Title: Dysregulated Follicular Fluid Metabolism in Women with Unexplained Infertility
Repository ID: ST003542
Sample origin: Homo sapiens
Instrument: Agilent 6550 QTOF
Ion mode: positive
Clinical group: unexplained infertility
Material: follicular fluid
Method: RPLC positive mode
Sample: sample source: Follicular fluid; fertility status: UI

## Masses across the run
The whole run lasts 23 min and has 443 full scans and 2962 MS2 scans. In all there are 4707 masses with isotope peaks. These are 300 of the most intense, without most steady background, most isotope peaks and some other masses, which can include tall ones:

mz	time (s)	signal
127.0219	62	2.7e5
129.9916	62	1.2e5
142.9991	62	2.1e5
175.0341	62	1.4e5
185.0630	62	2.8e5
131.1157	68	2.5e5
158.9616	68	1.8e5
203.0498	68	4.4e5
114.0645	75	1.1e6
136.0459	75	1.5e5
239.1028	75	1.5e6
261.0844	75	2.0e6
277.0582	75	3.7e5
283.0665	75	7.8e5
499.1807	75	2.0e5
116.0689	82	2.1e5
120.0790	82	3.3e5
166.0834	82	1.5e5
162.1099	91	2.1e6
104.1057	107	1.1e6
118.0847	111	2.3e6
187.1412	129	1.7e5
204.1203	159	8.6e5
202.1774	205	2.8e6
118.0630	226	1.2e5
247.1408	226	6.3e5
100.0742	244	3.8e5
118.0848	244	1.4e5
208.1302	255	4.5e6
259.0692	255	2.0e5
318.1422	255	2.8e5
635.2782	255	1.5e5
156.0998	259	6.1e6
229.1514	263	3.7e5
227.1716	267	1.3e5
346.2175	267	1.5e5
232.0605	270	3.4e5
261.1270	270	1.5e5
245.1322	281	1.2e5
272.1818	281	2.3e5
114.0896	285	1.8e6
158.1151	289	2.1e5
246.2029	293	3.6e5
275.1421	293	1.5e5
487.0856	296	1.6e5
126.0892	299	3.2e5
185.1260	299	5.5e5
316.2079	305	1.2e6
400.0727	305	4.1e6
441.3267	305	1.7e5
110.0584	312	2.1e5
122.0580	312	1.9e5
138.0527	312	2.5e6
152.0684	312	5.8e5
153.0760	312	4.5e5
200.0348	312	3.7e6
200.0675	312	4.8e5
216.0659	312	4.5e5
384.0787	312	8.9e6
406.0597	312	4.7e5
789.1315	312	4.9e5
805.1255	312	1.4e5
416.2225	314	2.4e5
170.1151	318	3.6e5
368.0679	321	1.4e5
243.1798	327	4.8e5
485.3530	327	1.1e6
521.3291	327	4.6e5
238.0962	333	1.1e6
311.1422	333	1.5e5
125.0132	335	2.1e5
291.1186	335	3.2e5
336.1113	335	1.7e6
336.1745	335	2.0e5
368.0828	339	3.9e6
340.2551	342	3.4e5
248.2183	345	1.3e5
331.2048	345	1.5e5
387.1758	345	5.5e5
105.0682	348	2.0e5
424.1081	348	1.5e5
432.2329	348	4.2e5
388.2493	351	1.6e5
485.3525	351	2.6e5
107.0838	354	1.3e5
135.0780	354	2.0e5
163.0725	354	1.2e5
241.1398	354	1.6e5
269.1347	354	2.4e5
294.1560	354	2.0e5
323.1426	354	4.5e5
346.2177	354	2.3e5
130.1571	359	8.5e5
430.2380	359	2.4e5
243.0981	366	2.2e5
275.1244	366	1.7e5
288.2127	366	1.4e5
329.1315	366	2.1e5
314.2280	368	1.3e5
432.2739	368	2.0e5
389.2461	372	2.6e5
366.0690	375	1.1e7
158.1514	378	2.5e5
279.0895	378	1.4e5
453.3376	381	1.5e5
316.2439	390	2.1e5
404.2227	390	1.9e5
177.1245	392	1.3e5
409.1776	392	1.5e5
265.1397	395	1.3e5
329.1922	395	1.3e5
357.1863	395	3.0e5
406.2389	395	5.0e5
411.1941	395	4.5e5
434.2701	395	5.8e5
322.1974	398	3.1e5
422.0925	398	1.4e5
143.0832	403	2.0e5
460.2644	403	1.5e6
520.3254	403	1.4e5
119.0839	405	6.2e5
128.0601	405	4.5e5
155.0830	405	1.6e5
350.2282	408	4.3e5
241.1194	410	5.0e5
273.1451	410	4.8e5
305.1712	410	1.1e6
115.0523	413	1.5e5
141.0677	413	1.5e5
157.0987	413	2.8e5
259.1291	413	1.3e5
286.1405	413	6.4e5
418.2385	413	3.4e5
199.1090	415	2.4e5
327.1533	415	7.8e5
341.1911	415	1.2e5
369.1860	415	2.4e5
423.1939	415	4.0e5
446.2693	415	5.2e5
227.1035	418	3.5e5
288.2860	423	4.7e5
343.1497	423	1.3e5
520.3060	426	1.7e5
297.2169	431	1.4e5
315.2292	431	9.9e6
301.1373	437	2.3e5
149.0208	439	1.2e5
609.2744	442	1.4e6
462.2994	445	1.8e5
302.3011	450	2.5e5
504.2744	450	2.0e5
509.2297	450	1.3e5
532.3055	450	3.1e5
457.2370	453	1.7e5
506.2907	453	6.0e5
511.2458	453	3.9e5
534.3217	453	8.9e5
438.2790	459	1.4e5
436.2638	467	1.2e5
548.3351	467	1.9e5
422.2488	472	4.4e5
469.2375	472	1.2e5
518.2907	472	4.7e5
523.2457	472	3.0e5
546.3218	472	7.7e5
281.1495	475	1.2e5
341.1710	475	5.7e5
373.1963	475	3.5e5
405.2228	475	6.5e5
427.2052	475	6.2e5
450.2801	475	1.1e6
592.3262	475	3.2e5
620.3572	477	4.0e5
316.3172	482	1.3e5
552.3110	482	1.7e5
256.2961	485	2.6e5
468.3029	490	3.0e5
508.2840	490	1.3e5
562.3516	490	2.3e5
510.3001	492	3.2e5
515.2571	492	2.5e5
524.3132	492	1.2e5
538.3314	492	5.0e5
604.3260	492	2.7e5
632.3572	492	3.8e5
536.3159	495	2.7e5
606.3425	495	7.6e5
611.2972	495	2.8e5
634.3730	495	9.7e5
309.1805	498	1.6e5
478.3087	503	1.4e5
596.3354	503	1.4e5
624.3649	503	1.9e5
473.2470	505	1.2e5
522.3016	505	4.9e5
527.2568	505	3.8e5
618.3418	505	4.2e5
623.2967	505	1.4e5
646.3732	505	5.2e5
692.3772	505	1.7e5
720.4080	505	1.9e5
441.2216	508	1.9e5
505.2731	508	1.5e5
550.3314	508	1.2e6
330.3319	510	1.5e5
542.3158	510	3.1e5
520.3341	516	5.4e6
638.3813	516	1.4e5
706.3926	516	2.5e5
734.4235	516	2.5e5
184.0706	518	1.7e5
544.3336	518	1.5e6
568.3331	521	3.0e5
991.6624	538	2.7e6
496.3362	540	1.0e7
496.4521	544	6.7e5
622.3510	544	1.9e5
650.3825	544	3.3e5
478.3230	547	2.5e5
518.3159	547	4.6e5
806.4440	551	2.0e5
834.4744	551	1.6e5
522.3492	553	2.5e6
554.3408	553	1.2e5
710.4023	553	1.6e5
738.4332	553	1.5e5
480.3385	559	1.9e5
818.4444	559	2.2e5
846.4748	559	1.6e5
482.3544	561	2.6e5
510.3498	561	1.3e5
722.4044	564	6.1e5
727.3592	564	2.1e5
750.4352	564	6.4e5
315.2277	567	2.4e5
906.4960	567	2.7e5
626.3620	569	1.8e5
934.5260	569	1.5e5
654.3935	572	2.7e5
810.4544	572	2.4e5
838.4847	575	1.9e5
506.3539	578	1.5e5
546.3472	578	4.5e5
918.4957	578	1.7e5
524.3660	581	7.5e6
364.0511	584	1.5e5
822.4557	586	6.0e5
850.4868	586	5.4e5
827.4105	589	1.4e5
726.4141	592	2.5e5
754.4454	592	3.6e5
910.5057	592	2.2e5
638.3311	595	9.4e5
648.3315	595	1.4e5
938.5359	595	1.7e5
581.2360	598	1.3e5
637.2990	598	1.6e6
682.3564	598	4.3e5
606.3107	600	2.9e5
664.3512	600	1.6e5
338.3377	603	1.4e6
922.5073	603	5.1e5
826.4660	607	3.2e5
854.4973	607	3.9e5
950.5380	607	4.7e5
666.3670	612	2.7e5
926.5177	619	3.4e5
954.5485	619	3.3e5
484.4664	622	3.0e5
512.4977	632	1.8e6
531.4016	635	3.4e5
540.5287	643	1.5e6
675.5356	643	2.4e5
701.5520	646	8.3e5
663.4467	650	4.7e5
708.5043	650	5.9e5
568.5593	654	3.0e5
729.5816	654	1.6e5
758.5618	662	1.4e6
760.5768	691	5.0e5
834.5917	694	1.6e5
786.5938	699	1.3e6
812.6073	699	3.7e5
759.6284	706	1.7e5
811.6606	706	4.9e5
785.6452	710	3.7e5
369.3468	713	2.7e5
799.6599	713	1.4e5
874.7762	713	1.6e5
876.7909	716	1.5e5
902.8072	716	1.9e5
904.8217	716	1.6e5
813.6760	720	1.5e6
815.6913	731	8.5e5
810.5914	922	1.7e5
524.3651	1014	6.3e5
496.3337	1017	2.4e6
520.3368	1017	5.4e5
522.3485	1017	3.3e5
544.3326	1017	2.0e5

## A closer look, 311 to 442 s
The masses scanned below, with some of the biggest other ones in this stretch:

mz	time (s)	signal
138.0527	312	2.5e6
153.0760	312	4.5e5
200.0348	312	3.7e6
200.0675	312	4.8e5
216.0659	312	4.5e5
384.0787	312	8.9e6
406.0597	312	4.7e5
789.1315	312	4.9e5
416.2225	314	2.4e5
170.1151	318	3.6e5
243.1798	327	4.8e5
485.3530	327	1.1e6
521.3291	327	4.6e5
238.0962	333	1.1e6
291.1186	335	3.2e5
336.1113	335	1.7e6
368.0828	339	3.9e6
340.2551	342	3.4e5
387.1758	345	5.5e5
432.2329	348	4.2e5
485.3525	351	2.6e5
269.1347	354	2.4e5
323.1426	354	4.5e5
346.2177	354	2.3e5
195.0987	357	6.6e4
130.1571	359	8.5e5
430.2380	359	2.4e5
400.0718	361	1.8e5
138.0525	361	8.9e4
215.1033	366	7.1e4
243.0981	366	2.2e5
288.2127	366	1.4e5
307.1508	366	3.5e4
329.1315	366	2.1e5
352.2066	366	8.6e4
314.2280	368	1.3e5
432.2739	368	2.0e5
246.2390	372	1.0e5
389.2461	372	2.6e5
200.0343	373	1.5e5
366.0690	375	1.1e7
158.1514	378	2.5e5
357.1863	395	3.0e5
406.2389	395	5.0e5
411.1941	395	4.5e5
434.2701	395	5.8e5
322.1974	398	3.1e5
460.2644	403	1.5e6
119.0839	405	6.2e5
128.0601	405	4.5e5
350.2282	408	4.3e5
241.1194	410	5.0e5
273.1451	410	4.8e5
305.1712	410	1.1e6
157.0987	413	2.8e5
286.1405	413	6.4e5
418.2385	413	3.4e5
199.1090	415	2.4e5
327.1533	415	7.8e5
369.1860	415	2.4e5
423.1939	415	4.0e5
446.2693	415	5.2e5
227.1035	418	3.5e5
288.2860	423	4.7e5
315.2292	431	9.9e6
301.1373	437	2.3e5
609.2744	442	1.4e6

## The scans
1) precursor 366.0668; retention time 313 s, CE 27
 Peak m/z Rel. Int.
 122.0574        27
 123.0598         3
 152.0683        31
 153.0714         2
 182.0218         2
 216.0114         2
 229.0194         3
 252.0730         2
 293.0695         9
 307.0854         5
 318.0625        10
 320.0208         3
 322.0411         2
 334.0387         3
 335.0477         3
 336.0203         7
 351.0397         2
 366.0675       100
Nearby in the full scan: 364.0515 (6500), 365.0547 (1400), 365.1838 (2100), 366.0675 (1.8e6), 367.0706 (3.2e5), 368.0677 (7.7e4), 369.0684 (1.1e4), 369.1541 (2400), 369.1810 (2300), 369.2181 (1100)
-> Composition C16H14F2N3O3S+; not identified further.

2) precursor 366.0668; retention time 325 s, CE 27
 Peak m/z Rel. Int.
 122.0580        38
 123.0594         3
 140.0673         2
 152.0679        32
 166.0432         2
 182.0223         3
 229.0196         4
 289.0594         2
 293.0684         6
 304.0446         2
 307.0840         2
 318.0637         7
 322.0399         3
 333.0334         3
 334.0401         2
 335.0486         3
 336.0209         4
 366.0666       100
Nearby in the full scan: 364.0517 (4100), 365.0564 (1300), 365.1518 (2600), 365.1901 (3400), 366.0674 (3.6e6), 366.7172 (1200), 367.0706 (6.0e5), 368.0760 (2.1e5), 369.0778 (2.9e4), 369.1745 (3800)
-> Mass differences fit CH4S to 318.0637.

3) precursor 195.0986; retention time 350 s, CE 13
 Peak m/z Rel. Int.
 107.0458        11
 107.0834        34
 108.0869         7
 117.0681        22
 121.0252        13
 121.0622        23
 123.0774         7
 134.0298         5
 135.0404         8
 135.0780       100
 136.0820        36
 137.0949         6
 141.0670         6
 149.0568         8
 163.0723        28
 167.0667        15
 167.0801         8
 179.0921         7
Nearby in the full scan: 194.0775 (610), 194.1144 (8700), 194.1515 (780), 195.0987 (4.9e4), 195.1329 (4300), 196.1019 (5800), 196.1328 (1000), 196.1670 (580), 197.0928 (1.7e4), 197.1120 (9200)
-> Tentative composition C9H16NaO3+. The call may need more than this one scan.

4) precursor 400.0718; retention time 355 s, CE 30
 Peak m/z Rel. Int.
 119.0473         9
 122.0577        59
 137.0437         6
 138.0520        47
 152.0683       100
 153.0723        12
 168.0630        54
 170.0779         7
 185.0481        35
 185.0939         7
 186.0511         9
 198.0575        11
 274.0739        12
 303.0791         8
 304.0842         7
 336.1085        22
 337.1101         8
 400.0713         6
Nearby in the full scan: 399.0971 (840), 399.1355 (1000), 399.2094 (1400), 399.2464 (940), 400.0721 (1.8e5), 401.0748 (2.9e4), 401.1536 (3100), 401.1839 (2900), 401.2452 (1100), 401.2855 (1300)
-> Composition C16H16F2N3O5S+; not identified further.

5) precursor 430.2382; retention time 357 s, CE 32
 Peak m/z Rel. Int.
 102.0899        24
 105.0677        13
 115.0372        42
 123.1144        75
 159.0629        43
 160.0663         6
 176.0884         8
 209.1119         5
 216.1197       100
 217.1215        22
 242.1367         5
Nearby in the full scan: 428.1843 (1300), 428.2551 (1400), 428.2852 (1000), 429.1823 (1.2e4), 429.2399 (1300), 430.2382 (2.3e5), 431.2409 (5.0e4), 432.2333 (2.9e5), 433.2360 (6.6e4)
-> Tentative composition C21H36NO8+. This scan alone may not settle the call. Much of the strong signal is not assigned to this ion.

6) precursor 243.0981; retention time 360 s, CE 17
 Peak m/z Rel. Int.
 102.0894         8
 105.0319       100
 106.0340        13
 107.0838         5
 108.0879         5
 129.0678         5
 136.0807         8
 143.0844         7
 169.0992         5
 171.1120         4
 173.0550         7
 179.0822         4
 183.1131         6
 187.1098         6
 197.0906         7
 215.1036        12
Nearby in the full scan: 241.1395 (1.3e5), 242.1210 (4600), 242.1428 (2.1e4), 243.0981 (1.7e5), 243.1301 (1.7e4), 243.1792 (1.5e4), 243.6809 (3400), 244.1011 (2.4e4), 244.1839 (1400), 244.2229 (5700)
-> Mass differences fit CO to 215.1036. Fragments with one fitting formula: 169.0992 C13H13+, 143.0844 C11H11+, 107.0838 C8H11+. Ranked ion formulas (unconfirmed): C8H20O6P+ 0.39.

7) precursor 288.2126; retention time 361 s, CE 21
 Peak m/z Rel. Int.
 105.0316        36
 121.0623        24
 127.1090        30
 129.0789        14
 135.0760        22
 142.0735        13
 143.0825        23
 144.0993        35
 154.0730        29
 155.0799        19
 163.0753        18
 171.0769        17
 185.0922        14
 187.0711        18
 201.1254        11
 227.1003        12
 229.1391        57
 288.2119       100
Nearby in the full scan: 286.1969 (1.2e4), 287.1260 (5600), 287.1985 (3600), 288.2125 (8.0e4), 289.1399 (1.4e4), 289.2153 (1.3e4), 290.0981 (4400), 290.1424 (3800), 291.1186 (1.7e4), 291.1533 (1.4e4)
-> Mass differences fit C3H9N to 229.1391.

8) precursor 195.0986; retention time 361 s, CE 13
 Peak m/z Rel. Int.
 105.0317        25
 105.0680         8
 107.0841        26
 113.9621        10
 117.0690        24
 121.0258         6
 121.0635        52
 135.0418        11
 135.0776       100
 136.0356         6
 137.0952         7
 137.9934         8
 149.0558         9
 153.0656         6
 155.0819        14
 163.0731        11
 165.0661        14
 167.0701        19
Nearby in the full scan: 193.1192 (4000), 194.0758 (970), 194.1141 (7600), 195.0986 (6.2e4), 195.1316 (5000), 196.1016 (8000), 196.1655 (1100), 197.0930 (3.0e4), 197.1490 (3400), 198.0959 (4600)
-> Tentative composition C9H16NaO3+. The call may need more than this one scan.
Annotated peaks:
- 149.0558: C7H10NaO2+ loss of C2H6O
- 137.0952: C9H13O+
- 135.0776: C7H12NaO+ loss of C2H4O2
- 121.0635: C8H9O+
- 121.0258: C5H6NaO2+ loss of C4H10O
- 117.0690: C9H9+
- 107.0841: C8H11+
- 105.0680: C8H9+

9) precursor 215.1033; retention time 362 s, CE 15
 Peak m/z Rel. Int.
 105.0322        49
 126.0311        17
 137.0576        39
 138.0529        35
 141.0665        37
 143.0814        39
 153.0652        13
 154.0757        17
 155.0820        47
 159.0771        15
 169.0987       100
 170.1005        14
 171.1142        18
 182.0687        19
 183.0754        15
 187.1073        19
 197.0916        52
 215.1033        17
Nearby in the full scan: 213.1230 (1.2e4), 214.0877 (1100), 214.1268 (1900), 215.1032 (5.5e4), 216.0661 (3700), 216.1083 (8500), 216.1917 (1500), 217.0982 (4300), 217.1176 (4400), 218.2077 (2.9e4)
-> Tentative composition C12H16NaO2+.
Annotated peaks:
- 215.1033: C12H16NaO2+ precursor
- 197.0916: C12H14NaO+ loss of H2O
- 187.1073: C11H16NaO+ loss of CO
- 159.0771: C9H12NaO+ loss of C3H4O
- 137.0576: C8H9O2+ loss of C4H7Na
- 105.0322: C7H5O+

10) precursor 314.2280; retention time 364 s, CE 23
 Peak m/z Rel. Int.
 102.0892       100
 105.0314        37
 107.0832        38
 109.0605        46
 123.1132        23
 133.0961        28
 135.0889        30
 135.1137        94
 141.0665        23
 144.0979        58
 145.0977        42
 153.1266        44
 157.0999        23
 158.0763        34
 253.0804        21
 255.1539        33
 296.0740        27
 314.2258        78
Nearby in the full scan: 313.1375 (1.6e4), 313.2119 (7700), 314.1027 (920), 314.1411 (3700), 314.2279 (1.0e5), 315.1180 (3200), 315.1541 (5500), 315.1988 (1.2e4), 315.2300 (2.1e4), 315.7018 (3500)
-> Tentative composition C15H33NNaO4+. Another ion of the same compound would help confirm this.

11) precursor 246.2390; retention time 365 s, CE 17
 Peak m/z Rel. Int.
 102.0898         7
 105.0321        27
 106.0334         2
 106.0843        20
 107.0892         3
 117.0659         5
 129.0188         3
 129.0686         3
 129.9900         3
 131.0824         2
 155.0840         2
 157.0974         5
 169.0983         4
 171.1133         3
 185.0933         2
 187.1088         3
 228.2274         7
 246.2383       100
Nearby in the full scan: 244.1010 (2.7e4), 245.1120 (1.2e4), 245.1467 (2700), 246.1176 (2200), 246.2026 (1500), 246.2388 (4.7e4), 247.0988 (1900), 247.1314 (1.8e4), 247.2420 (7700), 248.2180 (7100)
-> Mass differences fit H2O to 228.2274.

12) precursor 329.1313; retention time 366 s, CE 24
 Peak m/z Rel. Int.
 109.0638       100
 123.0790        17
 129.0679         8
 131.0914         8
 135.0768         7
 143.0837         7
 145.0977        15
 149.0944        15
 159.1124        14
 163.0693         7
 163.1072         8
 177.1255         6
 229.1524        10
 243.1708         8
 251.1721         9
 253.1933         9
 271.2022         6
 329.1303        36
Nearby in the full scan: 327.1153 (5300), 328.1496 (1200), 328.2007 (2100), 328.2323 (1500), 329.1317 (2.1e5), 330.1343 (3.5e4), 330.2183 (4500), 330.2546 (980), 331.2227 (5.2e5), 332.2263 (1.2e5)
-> Fragments with one fitting formula: 143.0837 C11H11+, 129.0679 C10H9+. Ranked ion formulas (unconfirmed): C14H21N2O7+ 0.36.

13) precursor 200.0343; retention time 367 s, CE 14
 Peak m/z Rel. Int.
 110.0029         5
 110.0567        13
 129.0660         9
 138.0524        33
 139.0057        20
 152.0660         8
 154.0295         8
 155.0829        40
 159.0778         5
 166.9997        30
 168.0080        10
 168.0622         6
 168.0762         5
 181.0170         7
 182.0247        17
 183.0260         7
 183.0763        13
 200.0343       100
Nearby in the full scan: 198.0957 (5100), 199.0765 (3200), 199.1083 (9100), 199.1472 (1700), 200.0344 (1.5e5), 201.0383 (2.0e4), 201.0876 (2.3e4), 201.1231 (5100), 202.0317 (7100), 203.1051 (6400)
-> Mass differences fit H2O to 182.0247, CH4O to 168.0080, CH2O2 to 154.0295.

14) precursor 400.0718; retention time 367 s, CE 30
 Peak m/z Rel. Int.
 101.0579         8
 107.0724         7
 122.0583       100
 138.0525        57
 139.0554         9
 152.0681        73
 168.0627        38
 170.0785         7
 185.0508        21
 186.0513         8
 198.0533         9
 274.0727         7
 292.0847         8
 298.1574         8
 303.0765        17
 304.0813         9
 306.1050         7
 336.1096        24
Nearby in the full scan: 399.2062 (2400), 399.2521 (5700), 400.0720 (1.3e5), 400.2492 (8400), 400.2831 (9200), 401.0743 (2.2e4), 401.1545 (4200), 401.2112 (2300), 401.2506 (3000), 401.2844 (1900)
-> [M+H]+ of C16H15F2N3O5S; best candidate, uncertain: COc1ccnc(CS(=O)(=O)c2nc3ccc(OC(F)F)cc3[nH]2)c1OC.

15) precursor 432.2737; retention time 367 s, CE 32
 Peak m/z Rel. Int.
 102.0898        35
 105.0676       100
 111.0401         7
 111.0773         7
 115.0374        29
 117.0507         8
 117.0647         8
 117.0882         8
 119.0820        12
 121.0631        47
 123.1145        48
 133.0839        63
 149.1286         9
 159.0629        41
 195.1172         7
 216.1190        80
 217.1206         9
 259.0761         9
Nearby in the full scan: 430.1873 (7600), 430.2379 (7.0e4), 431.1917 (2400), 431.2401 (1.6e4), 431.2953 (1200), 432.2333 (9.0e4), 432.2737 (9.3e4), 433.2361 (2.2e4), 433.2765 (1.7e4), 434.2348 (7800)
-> Fragments with one fitting formula: 117.0647 C4H9N2O2+, 115.0374 C5H7O3+.

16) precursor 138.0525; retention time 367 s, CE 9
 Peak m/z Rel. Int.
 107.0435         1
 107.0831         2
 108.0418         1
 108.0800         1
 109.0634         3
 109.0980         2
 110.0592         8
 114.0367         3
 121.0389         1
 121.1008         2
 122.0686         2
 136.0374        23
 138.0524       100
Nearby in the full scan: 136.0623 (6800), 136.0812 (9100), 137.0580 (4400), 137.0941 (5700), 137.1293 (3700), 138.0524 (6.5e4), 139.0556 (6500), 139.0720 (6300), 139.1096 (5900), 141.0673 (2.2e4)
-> Fragments with one fitting formula: 110.0592 C6H8NO+.

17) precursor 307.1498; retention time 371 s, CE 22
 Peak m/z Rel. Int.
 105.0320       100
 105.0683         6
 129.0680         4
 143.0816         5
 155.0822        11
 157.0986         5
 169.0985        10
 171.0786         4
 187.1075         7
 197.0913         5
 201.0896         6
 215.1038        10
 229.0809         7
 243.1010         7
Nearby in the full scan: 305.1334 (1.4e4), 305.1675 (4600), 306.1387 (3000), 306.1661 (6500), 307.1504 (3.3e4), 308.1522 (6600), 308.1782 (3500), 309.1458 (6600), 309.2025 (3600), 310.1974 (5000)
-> Tentative composition C15H24NaO5+.
Annotated peaks:
- 215.1038: C14H15O2+
- 201.0896: C13H13O2+
- 187.1075: C11H16NaO+
- 171.0786: C12H11O+
- 129.0680: C10H9+
- 105.0683: C8H9+
- 105.0320: C7H5O+

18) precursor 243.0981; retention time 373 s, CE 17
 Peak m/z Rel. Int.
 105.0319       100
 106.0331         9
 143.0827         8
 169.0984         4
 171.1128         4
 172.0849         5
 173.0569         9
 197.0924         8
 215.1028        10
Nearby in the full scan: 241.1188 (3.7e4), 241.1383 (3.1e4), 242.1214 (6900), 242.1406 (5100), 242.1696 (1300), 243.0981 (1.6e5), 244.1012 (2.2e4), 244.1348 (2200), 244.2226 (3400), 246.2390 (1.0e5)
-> Mass differences fit CO to 215.1028. Ranked ion formulas (unconfirmed): C8H20O6P+ 0.36; C13H16NaO3+ 0.11.

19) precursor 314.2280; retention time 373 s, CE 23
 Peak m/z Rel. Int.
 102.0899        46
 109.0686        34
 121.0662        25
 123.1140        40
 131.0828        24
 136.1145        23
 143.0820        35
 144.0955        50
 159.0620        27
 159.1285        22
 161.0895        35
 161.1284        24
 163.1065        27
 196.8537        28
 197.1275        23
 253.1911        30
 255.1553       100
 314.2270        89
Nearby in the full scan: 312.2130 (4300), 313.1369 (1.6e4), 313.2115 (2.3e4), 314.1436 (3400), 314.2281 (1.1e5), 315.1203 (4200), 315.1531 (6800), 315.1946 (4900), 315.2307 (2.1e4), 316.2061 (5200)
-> Tentative composition C15H33NNaO4+. Another ion of the same compound would help confirm this.

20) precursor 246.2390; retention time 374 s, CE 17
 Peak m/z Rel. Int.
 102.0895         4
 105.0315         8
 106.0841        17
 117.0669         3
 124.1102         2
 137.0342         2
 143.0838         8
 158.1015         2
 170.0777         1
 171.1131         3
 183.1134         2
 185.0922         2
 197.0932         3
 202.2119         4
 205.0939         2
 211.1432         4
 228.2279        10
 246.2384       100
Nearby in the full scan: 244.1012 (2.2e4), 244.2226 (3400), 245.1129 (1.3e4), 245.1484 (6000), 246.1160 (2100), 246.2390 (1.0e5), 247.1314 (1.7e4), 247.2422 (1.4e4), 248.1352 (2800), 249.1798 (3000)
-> Mass differences fit H2O to 228.2279.

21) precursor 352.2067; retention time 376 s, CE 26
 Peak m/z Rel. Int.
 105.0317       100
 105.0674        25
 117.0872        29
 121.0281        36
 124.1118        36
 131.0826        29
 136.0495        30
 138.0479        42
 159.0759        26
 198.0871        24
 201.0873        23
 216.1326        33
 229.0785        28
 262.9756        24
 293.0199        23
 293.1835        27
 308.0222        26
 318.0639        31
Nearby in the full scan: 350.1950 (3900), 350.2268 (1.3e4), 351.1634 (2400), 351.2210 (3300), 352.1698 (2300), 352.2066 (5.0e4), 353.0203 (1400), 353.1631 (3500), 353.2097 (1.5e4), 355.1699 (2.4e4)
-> Fragments with one fitting formula: 124.1118 C8H14N+.

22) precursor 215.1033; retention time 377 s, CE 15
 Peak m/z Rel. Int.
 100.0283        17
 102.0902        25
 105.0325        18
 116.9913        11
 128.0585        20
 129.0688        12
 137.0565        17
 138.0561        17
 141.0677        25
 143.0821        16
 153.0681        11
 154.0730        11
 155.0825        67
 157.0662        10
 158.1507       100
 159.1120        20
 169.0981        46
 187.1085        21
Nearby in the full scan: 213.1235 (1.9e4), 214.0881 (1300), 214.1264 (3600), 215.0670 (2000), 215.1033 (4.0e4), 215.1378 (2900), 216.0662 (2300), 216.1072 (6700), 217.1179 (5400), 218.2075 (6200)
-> Mass differences fit CO to 187.1085, CH2O2 to 169.0981, C2H4O2 to 155.0825, C6H6 to 137.0565.

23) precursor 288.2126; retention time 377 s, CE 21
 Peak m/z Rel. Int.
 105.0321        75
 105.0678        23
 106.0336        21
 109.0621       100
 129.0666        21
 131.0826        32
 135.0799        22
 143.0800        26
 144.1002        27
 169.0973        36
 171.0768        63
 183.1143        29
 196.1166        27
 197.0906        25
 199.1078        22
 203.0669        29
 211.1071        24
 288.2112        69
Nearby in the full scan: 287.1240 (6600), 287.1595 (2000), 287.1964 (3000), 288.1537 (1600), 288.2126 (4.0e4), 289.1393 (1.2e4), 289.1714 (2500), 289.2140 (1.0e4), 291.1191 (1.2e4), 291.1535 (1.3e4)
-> Unknown.

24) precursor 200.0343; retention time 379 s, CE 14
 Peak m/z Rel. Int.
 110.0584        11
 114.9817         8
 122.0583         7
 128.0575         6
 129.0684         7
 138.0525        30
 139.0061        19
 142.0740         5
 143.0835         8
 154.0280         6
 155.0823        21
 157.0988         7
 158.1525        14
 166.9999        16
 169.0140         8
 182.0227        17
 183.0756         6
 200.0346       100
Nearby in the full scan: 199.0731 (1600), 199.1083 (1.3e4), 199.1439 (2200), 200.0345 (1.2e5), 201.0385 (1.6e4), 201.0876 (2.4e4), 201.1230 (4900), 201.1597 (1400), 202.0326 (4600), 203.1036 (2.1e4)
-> Mass differences fit H2O to 182.0227, CH2O2 to 154.0280.

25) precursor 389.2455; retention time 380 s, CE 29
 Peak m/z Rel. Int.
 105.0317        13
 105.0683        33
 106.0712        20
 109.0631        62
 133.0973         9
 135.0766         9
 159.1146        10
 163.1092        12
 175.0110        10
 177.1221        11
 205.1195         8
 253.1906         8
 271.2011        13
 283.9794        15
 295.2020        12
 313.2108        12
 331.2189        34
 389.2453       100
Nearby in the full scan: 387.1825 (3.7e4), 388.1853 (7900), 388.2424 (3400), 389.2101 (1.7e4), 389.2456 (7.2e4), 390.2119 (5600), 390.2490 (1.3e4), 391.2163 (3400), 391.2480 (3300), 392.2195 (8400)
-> Fragments with one fitting formula: 159.1146 C12H15+, 105.0683 C8H9+.

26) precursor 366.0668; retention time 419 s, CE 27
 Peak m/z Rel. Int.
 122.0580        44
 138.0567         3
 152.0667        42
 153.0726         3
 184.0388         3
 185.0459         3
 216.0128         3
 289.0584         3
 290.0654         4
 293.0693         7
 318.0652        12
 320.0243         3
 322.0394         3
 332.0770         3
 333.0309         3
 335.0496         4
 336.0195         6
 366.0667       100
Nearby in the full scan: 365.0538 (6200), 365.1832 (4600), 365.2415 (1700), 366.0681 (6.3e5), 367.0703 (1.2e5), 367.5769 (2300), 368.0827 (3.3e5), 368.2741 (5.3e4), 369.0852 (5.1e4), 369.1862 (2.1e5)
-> Tentative composition C16H14F2N3O3S+. This scan alone may not settle the call.

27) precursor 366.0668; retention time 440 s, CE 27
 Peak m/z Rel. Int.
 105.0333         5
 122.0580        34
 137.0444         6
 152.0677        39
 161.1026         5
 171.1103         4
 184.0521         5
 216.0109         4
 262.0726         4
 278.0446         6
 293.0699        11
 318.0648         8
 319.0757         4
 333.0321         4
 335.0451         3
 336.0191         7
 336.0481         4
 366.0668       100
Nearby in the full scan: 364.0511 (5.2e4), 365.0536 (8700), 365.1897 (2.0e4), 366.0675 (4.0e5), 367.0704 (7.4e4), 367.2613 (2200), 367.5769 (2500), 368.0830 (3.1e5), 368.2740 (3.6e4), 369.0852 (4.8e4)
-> Tentative composition C16H14F2N3O3S+. This scan alone may not settle the call.

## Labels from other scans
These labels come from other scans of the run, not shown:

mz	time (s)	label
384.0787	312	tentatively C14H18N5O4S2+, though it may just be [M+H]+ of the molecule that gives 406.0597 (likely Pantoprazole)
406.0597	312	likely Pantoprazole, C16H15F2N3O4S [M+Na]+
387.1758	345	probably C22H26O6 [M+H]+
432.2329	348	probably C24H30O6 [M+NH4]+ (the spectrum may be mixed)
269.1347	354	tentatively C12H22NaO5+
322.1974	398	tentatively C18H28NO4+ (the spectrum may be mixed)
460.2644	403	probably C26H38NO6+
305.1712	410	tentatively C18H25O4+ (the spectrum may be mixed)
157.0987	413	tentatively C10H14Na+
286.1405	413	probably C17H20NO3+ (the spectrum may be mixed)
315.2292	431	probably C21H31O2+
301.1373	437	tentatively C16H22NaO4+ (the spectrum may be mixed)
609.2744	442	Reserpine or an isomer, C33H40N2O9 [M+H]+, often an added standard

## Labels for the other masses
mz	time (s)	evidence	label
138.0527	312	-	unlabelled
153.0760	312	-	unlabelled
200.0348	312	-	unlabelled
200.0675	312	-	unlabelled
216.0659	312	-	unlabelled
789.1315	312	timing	probably [2M+Na]+ of the molecule that gives 406.0597 (likely Pantoprazole)
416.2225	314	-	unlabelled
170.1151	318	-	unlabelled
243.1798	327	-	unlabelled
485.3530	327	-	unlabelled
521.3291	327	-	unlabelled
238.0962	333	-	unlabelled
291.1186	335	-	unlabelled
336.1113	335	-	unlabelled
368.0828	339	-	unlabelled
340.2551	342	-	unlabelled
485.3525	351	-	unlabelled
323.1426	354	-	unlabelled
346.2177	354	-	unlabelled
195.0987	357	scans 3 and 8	tentatively C9H16NaO3+
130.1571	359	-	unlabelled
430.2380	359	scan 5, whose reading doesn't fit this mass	unlabelled
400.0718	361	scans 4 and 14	tentatively COc1ccnc(CS(=O)(=O)c2nc3ccc(OC(F)F)cc3[nH]2)c1OC, C16H15F2N3O5S [M+H]+
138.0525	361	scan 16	unlabelled
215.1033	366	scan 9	tentatively C12H16NaO2+
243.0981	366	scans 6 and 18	unlabelled
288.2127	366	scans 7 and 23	unlabelled
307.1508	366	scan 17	tentatively C15H24NaO5+
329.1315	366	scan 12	unlabelled
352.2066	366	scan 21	unlabelled
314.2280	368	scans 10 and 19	tentatively C15H33NNaO4+
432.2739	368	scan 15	unlabelled
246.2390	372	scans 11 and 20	unlabelled
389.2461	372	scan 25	unlabelled
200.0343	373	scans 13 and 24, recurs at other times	unlabelled (perhaps background, or a peak's tail)
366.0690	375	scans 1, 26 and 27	probably C16H14F2N3O3S+
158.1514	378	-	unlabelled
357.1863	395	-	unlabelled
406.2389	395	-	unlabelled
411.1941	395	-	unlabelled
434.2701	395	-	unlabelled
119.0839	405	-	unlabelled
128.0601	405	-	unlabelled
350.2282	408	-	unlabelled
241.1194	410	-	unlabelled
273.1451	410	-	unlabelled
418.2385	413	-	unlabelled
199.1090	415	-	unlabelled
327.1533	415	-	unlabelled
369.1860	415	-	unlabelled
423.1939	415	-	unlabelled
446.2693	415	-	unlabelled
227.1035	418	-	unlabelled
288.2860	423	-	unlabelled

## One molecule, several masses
- At 312 s, 2 masses probably come from one molecule, likely Pantoprazole (C16H15F2N3O4S): 406.0597 [M+Na]+ and 789.1315 [2M+Na]+.